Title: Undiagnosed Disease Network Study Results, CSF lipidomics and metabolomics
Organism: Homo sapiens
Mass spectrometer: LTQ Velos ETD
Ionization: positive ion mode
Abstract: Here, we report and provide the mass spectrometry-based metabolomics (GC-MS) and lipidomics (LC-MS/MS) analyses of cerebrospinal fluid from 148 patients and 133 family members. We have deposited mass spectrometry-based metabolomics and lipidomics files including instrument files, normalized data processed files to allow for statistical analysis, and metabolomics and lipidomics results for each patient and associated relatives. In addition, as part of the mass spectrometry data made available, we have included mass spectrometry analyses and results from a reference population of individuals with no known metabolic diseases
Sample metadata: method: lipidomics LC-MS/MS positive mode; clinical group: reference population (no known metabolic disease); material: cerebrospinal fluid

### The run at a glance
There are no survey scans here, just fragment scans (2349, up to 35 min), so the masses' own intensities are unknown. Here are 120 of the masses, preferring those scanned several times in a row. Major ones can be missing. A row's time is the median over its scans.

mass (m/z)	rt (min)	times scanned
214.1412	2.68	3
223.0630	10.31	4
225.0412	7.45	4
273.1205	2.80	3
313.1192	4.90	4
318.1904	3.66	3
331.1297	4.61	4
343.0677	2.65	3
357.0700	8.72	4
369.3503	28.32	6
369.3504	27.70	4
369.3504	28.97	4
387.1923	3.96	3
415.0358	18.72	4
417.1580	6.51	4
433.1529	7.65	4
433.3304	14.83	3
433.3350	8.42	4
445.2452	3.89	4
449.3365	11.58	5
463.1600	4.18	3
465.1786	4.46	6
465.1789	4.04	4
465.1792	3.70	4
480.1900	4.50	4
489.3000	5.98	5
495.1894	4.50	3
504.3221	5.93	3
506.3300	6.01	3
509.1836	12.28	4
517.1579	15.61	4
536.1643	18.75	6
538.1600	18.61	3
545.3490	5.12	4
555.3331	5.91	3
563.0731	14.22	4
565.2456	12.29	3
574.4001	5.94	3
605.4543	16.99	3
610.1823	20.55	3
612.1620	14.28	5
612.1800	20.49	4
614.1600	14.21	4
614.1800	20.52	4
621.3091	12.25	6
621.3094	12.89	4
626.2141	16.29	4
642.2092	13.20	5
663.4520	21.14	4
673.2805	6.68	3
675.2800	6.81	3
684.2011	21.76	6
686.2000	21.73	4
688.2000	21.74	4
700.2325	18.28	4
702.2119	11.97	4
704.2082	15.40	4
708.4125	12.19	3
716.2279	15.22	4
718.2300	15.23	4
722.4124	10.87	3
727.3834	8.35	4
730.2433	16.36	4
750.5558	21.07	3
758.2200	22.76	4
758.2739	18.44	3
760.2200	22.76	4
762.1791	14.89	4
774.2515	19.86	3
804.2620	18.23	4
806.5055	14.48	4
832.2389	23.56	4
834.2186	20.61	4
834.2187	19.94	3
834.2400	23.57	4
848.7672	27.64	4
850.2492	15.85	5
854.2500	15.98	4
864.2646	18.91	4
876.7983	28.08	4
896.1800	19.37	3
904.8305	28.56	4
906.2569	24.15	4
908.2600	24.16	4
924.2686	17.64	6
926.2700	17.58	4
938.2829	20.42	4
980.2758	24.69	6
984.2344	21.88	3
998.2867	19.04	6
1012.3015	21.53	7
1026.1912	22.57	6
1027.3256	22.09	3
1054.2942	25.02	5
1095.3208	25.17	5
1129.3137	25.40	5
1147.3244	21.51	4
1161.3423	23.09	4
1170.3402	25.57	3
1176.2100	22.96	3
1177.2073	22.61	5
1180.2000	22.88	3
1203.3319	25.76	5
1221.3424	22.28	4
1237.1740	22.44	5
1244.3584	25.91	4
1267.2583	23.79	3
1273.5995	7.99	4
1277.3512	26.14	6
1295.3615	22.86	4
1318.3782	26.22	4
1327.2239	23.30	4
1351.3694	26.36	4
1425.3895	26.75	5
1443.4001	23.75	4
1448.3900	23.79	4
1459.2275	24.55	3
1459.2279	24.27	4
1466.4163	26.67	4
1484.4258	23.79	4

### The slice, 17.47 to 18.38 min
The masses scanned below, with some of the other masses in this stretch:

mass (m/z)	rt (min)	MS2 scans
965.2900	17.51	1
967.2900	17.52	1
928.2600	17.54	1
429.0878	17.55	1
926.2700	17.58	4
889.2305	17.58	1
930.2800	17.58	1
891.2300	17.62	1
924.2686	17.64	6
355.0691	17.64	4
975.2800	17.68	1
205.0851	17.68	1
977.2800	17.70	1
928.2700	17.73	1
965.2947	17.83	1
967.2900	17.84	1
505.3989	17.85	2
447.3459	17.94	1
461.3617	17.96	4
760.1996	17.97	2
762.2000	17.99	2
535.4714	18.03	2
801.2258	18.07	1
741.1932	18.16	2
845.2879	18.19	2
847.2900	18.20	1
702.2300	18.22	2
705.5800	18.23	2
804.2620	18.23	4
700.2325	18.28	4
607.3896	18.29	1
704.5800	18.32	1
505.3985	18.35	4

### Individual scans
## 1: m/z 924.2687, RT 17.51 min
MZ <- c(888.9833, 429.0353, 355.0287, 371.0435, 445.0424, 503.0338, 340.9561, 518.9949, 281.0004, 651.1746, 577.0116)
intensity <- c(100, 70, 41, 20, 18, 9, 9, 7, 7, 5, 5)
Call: Likely siloxane background ion. This scan alone may not settle the call. Estimated probability 0.93.

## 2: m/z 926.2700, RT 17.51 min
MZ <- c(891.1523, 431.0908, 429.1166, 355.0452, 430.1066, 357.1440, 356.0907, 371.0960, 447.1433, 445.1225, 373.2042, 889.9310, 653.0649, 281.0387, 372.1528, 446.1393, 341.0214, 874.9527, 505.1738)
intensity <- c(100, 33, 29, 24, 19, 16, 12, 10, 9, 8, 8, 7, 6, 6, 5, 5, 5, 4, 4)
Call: Likely siloxane background ion. This scan alone may not settle the call. Estimated probability 0.93.

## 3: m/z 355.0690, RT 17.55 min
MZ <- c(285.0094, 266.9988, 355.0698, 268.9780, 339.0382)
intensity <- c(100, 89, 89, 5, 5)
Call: Likely siloxane background ion. Estimated probability 0.95.

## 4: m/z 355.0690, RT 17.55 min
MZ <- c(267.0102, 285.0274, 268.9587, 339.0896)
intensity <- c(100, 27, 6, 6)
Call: Likely siloxane background ion. This scan alone may not settle the call. Estimated probability 0.93.

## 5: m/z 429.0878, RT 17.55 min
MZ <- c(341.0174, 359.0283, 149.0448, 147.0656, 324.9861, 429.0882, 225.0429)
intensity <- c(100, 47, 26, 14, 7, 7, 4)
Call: Likely siloxane background ion. Estimated probability 0.95.

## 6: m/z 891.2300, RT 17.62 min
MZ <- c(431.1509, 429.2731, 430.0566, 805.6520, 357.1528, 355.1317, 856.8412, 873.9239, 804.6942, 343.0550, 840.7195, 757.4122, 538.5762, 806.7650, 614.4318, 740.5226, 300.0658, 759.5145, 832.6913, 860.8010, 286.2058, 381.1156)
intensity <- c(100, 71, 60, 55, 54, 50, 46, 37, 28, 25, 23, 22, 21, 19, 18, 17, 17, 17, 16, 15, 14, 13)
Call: Tentative composition C42H44NaO20+.

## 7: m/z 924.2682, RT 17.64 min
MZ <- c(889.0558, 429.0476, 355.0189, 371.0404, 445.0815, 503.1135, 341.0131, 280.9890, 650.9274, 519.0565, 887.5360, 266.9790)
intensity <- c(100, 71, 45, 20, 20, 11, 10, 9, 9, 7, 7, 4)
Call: Likely siloxane background ion. This scan alone may not settle the call. Estimated probability 0.93.

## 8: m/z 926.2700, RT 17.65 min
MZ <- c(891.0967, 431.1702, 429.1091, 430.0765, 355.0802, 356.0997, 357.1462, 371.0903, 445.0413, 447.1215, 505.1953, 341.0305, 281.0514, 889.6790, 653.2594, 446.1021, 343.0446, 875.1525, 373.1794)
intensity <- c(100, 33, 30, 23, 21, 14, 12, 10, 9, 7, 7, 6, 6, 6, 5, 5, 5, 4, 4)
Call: Likely siloxane background ion. This scan alone may not settle the call. Estimated probability 0.87.

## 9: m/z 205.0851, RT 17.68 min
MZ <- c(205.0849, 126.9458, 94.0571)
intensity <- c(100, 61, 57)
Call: Tentative composition C12H13O3+. This scan alone may not settle the call.

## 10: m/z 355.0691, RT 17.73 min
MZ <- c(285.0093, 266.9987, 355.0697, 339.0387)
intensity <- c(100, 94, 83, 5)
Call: Likely siloxane background ion. Estimated probability 0.95.

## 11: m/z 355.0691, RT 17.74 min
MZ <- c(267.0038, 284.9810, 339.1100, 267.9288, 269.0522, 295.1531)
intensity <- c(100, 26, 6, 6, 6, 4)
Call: Likely siloxane background ion. This scan alone may not settle the call. Estimated probability 0.93.

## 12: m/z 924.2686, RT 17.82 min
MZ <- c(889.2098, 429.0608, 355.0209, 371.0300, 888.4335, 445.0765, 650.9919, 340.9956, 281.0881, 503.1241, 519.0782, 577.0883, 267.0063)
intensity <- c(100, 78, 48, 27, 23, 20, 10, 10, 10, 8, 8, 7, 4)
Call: Likely siloxane background ion. This scan alone may not settle the call. Estimated probability 0.93.

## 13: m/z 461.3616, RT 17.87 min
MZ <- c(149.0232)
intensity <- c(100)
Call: Tentative composition C29H49O4+. Estimated probability 0.72.
Peak assignments: 149.0232 C8H5O3+

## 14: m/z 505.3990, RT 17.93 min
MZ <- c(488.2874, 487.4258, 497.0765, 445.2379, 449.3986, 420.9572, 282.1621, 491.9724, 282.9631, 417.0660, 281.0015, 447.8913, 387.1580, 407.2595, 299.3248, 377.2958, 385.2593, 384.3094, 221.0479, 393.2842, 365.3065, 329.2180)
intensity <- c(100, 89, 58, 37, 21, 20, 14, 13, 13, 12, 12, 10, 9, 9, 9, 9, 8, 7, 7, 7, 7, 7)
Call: Tentative composition C30H53N2O4+. This scan alone may not settle the call. Some main peaks are unassigned, so the spectrum may be mixed.

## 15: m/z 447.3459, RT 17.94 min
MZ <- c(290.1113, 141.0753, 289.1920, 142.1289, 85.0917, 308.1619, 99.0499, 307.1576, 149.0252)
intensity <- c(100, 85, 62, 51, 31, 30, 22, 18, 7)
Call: Tentative composition C28H47O4+. This scan alone may not settle the call. Some main peaks are unassigned, so the spectrum may be mixed.

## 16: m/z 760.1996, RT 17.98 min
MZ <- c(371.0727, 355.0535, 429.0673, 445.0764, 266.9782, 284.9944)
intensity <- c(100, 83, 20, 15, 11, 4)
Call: Likely siloxane background ion. This scan alone may not settle the call. Estimated probability 0.93.

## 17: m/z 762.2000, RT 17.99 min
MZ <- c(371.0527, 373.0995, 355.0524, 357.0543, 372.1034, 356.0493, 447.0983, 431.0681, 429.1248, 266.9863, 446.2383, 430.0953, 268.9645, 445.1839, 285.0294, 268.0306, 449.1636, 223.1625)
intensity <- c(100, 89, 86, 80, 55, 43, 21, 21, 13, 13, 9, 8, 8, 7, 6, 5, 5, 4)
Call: Likely siloxane background ion. This scan alone may not settle the call. Estimated probability 0.93.

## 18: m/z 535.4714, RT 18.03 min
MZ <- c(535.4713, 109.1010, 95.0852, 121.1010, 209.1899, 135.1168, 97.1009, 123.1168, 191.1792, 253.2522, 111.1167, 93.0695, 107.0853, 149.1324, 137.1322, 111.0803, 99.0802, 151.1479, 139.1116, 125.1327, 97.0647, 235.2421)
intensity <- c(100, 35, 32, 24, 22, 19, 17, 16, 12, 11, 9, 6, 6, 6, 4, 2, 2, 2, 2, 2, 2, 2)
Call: Tentative composition C34H63O4+.
Peak assignments: 535.4713 C34H63O4+ (precursor); 253.2522 C17H33O+; 235.2421 C17H31+; 209.1899 C14H25O+; 191.1792 C14H23+; 151.1479 C11H19+; 149.1324 C11H17+; 139.1116 C9H15O+; 137.1322 C10H17+; 135.1168 C10H15+; 125.1327 C9H17+; 123.1168 C9H15+; 121.1010 C9H13+; 111.1167 C8H15+; 111.0803 C7H11O+; 109.1010 C8H13+; 107.0853 C8H11+; 99.0802 C6H11O+; 97.1009 C7H13+; 97.0647 C6H9O+; 95.0852 C7H11+; 93.0695 C7H9+

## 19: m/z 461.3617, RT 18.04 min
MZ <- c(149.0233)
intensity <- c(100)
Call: C29H49O4+; most likely C29H48O4 as [M+H]+. No structure assigned. Estimated probability 0.97.
Ranked candidates for C29H48O4 [M+H]+: 1-O-decyl 2-O-undecyl benzene-1,2-dicarboxylate, CCCCCCCCCCCOC(=O)c1ccccc1C(=O)OCCCCCCCCCC, p=0.18; 2-henicosoxycarbonylbenzoic acid, CCCCCCCCCCCCCCCCCCCCCOC(=O)c1ccccc1C(=O)O, p=0.13; something else, p=0.69
Peak assignments: 149.0233 C8H5O3+

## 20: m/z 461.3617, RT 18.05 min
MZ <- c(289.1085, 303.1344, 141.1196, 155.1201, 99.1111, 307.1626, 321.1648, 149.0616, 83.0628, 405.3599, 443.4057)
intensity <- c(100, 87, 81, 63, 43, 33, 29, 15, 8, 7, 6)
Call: Composition C29H49O4+; not identified further. This scan alone may not settle the call. Some main peaks are unassigned, so the spectrum may be mixed.

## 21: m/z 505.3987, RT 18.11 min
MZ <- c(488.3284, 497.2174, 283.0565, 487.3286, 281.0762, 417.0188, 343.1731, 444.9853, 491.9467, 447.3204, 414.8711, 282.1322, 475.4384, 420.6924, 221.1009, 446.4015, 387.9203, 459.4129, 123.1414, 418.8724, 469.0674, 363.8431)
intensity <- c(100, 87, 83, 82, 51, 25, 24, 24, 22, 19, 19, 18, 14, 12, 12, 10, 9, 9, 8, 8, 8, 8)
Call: Tentative composition C30H53N2O4+. This scan alone may not settle the call. Some main peaks are unassigned, so the spectrum may be mixed.

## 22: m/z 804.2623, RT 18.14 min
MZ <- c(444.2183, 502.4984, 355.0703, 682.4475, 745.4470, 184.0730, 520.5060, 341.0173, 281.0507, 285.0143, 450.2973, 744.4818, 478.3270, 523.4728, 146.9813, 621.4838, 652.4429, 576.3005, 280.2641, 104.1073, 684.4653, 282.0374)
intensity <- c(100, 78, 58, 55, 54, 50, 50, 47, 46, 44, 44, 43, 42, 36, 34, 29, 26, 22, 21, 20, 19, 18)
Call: Low-mass fragments fit 104.1073 C5H14NO+. Possible markers: 104.1073 (choline). No confident formula. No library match.

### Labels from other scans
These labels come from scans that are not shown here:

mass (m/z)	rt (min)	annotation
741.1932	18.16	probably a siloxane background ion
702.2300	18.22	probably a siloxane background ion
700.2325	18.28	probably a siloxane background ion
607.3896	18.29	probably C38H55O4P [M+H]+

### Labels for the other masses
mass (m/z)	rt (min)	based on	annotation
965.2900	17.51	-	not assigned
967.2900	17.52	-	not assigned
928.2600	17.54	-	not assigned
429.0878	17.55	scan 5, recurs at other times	probably a siloxane background ion (perhaps background, or a peak's tail)
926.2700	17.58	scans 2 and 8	probably a siloxane background ion
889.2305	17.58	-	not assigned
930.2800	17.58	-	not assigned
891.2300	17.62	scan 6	tentatively C42H44NaO20+
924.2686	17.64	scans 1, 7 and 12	probably a siloxane background ion
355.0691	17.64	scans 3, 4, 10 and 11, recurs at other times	probably a siloxane background ion (perhaps background, or a peak's tail)
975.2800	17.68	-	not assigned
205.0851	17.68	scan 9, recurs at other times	tentatively C12H13O3+ (perhaps background, or a peak's tail)
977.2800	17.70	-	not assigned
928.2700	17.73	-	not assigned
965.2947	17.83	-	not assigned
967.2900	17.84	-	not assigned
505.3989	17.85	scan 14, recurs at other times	tentatively C30H53N2O4+ (the spectrum may be mixed) (perhaps background, or a peak's tail)
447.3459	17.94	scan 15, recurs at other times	tentatively C28H47O4+ (the spectrum may be mixed) (perhaps background, or a peak's tail)
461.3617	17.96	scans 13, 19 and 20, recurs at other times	probably C29H48O4 [M+H]+ (perhaps background, or a peak's tail)
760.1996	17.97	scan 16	probably a siloxane background ion
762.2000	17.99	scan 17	probably a siloxane background ion
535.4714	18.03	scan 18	tentatively C34H63O4+
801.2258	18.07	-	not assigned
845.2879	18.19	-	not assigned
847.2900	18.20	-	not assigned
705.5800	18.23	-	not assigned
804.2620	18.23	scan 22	not assigned
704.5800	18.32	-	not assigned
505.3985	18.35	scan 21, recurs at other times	tentatively C30H53N2O4+ (the spectrum may be mixed) (perhaps background, or a peak's tail)